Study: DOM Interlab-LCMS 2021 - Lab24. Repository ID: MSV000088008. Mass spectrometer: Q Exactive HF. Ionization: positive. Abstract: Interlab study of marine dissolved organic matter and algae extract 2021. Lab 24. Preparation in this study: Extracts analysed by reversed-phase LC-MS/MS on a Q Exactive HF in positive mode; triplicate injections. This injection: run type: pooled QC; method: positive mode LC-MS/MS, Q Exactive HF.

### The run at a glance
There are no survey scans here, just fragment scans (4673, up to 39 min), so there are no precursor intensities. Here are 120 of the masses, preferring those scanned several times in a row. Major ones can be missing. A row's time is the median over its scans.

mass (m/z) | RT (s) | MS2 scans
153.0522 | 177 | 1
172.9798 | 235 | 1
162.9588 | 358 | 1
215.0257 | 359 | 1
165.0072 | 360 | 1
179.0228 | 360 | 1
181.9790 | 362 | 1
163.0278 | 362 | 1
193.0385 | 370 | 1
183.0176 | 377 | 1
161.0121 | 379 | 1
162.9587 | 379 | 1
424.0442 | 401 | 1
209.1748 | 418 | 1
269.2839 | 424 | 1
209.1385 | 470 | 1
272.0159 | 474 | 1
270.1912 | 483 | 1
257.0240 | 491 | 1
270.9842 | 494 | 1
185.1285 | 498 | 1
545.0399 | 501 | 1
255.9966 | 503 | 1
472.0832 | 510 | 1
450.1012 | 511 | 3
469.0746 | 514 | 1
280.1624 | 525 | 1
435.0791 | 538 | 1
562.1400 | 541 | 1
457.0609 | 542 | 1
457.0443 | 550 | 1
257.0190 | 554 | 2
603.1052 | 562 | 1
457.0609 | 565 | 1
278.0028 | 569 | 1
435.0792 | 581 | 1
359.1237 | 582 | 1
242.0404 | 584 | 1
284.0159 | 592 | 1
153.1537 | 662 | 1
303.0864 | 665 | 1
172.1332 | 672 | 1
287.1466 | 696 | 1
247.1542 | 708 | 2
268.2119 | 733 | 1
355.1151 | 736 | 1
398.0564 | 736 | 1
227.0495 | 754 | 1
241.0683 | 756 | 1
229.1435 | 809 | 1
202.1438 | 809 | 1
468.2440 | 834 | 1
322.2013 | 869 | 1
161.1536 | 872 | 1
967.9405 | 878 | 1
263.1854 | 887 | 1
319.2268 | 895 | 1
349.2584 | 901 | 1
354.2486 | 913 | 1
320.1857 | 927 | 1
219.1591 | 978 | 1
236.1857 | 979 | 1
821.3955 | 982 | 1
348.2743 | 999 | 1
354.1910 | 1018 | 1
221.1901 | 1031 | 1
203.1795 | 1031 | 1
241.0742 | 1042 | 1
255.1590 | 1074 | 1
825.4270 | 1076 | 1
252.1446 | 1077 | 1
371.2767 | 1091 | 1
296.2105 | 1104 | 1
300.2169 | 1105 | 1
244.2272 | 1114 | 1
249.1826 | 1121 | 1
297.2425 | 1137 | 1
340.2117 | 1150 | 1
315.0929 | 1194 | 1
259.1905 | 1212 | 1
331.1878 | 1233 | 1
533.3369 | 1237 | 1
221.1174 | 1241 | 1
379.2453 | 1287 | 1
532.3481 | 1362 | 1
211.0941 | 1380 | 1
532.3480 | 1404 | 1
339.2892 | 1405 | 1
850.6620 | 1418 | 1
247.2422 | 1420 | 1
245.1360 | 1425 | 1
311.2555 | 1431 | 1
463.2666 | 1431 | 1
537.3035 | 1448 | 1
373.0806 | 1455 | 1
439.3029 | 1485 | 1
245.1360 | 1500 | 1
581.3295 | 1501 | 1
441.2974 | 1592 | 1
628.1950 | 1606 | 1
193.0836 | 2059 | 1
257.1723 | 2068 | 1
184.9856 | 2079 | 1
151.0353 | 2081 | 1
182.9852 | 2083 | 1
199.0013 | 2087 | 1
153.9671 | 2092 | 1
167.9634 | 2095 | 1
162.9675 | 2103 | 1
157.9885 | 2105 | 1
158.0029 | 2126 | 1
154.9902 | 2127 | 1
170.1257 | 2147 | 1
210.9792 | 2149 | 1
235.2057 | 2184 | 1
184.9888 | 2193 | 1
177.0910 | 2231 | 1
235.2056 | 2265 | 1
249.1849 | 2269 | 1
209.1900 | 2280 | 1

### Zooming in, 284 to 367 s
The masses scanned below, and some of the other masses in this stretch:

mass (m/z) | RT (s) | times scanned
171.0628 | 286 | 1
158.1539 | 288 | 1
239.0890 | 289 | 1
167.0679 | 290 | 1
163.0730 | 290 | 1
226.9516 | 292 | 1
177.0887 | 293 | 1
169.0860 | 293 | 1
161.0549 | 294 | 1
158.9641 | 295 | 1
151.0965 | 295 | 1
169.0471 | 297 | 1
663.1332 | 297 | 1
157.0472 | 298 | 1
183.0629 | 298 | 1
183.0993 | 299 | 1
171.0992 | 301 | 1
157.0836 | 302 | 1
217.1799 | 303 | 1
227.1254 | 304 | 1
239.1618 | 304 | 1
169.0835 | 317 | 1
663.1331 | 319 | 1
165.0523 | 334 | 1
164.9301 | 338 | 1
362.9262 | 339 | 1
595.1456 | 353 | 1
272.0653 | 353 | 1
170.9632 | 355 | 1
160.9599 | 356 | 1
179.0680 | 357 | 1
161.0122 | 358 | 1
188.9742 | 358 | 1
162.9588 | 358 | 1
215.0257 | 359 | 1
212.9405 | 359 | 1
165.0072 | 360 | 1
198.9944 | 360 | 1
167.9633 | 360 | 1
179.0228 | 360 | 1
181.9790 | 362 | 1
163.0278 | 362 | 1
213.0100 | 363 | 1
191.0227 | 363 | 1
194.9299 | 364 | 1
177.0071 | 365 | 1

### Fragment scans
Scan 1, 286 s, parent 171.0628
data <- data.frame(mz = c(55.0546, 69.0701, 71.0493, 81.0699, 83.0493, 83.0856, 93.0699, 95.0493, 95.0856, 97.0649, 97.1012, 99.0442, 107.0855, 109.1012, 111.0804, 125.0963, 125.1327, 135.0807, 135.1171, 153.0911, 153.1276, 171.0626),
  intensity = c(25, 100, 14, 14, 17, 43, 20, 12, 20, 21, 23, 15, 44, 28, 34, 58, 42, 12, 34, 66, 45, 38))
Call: Likely formula C6H12O4 ([M+Na]+, ion C6H12NaO4+).

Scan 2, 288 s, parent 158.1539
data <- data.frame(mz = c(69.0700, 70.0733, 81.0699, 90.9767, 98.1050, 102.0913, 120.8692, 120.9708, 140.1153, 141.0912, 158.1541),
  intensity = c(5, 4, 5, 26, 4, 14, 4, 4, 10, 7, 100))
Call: Best ion formula, uncertain: C9H20NO+.

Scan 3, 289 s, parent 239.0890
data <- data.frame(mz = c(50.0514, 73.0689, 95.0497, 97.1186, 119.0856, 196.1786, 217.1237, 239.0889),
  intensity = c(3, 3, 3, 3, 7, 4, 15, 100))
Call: Best ion formula, uncertain: C10H16NaO5+. Another ion of the same compound would help confirm this.

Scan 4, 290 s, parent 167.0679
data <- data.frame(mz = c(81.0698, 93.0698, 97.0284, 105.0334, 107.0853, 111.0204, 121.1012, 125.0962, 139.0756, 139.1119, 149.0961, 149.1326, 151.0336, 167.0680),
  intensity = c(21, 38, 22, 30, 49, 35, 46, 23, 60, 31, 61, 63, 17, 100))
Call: Best ion formula, uncertain: C7H12NaO3+. Another ion of the same compound would help confirm this.

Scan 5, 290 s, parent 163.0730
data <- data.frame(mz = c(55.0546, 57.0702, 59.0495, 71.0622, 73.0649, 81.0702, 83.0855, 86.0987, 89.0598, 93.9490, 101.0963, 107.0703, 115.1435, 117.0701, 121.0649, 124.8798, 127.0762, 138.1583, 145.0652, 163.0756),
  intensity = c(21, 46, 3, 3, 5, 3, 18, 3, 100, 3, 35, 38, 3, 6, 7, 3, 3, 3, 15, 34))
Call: Likely formula C10H10O2 ([M+H]+, ion C10H11O2+).

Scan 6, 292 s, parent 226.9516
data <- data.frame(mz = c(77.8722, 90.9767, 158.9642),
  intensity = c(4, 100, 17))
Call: Reads as salt cluster ion. Estimated probability 0.65.

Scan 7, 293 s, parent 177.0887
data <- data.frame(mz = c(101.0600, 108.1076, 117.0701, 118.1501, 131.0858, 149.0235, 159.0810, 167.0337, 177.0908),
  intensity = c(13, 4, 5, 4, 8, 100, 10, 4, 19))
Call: Composition C9H14NaO2+; not identified further. Another ion of the same compound would help confirm this. Some main peaks are unassigned, so the spectrum may be mixed.

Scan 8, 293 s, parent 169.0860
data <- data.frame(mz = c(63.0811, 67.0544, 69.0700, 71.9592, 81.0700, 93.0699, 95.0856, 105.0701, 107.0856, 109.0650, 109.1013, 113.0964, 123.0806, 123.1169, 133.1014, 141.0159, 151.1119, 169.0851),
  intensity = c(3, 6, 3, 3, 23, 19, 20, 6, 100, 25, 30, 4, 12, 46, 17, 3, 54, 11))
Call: Likely formula C9H12O3 ([M+H]+, ion C9H13O3+). Estimated probability 0.74.
Assigned peaks: m/z 67.0544 C5H7+; m/z 81.0700 C6H9+ (loss of C3H4O3); m/z 93.0699 C7H9+ (loss of C2H4O3); m/z 95.0856 C7H11+ (loss of C2H2O3); m/z 105.0701 C8H9+ (loss of CH2O2 + H2O); m/z 107.0856 C8H11+ (loss of CH2O3); m/z 109.0650 C7H9O+ (loss of C2H4O2); m/z 113.0964 C7H13O+ (loss of C2O2); m/z 123.0806 C8H11O+ (loss of CH2O2); m/z 169.0851 precursor

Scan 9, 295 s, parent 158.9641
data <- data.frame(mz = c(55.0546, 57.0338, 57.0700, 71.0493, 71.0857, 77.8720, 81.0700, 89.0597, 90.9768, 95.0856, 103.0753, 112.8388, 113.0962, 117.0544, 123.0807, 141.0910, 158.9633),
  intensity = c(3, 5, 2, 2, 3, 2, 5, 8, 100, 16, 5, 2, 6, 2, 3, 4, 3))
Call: Unassigned.

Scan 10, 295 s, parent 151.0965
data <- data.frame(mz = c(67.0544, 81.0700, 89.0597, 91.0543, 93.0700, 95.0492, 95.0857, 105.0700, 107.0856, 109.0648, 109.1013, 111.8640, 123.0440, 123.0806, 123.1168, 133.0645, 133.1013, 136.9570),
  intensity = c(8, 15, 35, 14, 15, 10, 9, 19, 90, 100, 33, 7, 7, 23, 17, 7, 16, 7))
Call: Likely formula C6H14O4 ([M+H]+, ion C6H15O4+). Some main peaks are unassigned, so the spectrum may be mixed.

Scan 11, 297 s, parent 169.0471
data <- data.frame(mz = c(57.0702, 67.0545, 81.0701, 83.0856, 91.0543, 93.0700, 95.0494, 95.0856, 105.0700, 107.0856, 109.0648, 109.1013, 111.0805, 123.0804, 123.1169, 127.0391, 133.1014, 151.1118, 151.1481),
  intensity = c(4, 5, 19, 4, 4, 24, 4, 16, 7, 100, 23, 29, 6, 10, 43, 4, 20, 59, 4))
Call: Best ion formula, uncertain: C6H10NaO4+. A better scan would help confirm this. Some main peaks are unassigned, so the spectrum may be mixed.

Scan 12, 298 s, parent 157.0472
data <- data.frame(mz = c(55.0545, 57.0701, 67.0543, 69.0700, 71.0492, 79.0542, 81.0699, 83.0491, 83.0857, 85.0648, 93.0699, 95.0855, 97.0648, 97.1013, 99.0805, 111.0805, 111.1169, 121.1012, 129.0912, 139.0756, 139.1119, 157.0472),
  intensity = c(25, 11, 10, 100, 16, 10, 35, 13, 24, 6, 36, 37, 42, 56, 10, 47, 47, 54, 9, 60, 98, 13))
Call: Best ion formula, uncertain: C5H10NaO4+. Some main peaks are unassigned, so the spectrum may be mixed.

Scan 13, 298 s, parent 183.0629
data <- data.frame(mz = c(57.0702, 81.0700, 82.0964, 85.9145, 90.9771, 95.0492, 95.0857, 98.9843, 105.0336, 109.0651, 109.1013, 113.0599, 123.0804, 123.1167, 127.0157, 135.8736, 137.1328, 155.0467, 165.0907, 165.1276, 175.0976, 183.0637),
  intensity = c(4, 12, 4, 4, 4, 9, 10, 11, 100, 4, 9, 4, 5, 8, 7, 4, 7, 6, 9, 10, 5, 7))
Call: Best ion formula, uncertain: C7H12NaO4+. Estimated probability 0.73.
Candidates for C7H12O4 [M+Na]+, with the chance of each: 3,3-Dimethylglutaric acid, CC(C)(CC(=O)O)CC(=O)O, p=0.08; 2,2-dimethylglutaric acid, CC(C)(CCC(=O)O)C(=O)O, p=0.06; none of these, p=0.86
Assigned peaks: m/z 81.0700 C6H9+; m/z 95.0492 C6H7O+; m/z 105.0336 C7H5O+; m/z 109.0651 C7H9O+; m/z 113.0599 C6H9O2+ (loss of CH3NaO2); m/z 183.0637 precursor

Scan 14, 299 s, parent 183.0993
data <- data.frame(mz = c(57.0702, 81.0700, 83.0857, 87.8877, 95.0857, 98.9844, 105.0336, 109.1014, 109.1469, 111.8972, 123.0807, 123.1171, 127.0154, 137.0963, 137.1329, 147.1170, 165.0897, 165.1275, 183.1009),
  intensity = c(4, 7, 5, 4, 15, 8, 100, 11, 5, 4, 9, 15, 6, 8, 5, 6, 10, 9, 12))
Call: Best ion formula, uncertain: C8H16NaO3+. Some main peaks are unassigned, so the spectrum may be mixed.

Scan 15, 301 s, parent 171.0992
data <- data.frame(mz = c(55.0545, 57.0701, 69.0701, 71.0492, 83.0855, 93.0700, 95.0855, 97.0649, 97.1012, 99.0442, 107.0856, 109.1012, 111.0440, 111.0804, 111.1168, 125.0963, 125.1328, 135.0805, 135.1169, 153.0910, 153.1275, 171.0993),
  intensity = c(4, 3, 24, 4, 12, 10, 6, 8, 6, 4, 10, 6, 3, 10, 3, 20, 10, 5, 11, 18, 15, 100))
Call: Fragments with one fitting formula: 111.0440 C6H7O2+, 99.0442 C5H7O2+, 97.0649 C6H9O+, 57.0701 C4H9+.

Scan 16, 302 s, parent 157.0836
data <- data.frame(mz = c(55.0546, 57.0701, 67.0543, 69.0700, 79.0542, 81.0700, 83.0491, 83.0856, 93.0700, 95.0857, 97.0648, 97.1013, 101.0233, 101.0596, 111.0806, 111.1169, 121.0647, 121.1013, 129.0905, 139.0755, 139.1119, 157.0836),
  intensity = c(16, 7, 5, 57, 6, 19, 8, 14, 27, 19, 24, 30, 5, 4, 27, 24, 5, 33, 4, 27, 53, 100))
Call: Likely formula C6H14O3 ([M+Na]+, ion C6H14NaO3+).

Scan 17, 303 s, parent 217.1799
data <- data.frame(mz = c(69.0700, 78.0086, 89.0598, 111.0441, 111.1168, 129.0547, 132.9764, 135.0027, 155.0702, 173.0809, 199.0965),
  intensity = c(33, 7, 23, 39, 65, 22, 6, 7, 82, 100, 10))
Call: Likely formula C12H24O3 ([M+H]+, ion C12H25O3+).

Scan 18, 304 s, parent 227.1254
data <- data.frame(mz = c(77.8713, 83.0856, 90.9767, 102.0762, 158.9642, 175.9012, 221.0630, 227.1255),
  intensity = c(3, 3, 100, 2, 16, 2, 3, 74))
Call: Composition C10H20NaO4+; not identified further. Another ion of the same compound would help confirm this. Some main peaks are unassigned, so the spectrum may be mixed.

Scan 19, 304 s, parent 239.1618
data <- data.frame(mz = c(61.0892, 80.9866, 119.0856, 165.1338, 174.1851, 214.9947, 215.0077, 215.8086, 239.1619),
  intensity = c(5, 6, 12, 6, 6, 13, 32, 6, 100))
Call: Best ion formula, uncertain: C12H24NaO3+. Another ion of the same compound would help confirm this.

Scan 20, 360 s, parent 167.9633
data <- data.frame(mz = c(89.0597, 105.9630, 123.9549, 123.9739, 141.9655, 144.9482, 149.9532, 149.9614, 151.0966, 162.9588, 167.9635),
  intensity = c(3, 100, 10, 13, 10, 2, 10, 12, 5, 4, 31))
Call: Reads as inorganic or metal-containing ion. Estimated probability 0.80.

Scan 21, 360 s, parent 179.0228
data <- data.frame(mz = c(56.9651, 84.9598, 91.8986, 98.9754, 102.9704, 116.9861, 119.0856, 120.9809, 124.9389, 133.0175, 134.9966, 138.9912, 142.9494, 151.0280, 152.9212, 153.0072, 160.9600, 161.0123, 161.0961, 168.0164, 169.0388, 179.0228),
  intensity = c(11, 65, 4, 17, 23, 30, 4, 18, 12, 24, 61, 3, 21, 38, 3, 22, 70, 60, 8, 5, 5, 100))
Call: Likely calcium adduct ion: CaC4H11O5+. Estimated probability 0.92.

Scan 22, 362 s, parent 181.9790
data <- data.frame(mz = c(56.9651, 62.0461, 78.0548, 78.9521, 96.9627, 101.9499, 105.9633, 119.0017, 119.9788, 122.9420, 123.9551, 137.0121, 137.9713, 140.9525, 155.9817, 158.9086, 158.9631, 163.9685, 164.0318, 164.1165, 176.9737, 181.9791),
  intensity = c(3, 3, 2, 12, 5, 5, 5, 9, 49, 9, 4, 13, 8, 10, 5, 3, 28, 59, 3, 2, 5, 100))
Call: Reads as inorganic or metal-containing ion. Estimated probability 0.80.

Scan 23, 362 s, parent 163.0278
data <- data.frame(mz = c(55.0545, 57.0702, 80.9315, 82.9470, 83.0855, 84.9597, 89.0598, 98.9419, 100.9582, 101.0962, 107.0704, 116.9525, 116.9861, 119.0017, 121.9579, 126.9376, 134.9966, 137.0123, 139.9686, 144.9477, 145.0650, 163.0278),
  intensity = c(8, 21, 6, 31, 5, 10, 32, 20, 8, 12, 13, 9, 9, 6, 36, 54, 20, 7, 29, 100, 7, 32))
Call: Likely calcium adduct ion: CaC4H11O4+. A better scan would help confirm this. Estimated probability 0.78.

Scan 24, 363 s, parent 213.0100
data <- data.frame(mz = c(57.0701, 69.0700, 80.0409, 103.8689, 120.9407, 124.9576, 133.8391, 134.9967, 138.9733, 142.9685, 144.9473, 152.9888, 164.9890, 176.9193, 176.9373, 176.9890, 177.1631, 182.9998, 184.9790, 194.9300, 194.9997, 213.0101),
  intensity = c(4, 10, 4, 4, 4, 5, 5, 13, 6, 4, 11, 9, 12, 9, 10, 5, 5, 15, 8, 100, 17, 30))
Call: Mass differences fit H2O to 194.9997, CH2O to 182.9998, C5H8 to 144.9473.

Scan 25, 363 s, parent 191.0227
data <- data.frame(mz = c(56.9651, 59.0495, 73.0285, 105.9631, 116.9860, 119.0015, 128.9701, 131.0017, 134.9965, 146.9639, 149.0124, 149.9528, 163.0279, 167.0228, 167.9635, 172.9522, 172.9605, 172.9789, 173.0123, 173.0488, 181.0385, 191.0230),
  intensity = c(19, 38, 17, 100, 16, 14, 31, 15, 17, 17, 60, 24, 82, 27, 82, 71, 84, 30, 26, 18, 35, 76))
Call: Reads as metal adduct ion. Estimated probability 0.61.

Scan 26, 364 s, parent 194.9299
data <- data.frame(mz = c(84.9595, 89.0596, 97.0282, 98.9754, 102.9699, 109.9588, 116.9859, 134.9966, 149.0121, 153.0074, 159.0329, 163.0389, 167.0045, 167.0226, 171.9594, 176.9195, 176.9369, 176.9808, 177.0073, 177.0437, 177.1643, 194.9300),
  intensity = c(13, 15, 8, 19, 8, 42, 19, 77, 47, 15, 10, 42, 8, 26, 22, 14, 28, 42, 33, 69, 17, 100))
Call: Mass differences fit H2O to 176.9195.

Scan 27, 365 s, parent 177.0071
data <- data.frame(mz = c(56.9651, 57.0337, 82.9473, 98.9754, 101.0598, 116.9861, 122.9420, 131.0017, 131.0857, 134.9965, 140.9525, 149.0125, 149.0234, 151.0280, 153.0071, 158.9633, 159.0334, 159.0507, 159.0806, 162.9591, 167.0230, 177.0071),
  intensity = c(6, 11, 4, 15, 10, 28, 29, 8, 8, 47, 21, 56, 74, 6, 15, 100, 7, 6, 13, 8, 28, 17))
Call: Likely calcium adduct ion: CaC4H9O5+. Estimated probability 0.70.

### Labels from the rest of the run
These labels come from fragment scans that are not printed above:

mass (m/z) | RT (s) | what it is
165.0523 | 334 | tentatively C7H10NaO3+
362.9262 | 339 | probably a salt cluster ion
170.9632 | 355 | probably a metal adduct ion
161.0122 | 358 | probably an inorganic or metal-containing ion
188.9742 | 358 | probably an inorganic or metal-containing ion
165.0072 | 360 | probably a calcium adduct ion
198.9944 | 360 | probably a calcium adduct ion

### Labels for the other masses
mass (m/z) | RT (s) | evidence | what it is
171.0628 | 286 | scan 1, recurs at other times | probably C6H12O4 [M+Na]+ (perhaps background, or a peak's tail)
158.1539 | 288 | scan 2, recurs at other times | tentatively C9H20NO+ (perhaps background, or a peak's tail)
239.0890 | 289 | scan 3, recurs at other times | tentatively C10H16NaO5+ (perhaps background, or a peak's tail)
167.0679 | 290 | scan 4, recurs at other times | tentatively C7H12NaO3+ (perhaps background, or a peak's tail)
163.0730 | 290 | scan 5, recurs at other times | probably C10H10O2 [M+H]+ (perhaps background, or a peak's tail)
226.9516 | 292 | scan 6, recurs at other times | probably a salt cluster ion (perhaps background, or a peak's tail)
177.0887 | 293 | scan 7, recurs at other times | probably C9H14NaO2+ (the spectrum may be mixed) (perhaps background, or a peak's tail)
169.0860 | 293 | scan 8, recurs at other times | probably C9H12O3 [M+H]+ (perhaps background, or a peak's tail)
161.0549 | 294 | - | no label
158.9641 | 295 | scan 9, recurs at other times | no label (perhaps background, or a peak's tail)
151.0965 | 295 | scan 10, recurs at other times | probably C6H14O4 [M+H]+ (the spectrum may be mixed) (perhaps background, or a peak's tail)
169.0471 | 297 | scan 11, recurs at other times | tentatively C6H10NaO4+ (the spectrum may be mixed) (perhaps background, or a peak's tail)
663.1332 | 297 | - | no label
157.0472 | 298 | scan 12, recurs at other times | tentatively C5H10NaO4+ (the spectrum may be mixed) (perhaps background, or a peak's tail)
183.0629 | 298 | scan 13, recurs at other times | tentatively C7H12NaO4+ (perhaps background, or a peak's tail)
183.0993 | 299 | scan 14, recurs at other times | tentatively C8H16NaO3+ (the spectrum may be mixed) (perhaps background, or a peak's tail)
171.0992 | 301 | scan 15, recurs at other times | no label (perhaps background, or a peak's tail)
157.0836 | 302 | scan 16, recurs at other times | probably C6H14O3 [M+Na]+ (perhaps background, or a peak's tail)
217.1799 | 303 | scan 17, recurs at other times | probably C12H24O3 [M+H]+ (perhaps background, or a peak's tail)
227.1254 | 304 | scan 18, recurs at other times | probably C10H20NaO4+ (the spectrum may be mixed) (perhaps background, or a peak's tail)
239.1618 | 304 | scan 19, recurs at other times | tentatively C12H24NaO3+ (perhaps background, or a peak's tail)
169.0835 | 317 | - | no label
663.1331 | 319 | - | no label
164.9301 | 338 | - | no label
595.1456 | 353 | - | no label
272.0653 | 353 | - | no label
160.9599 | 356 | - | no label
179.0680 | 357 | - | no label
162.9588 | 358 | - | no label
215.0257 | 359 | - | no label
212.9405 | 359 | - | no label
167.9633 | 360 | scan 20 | probably an inorganic or metal-containing ion
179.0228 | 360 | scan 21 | probably a calcium adduct ion
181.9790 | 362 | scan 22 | probably an inorganic or metal-containing ion
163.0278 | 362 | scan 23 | probably a calcium adduct ion
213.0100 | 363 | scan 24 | no label
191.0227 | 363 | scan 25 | probably a metal adduct ion
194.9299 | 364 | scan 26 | no label
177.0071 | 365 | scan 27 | probably a calcium adduct ion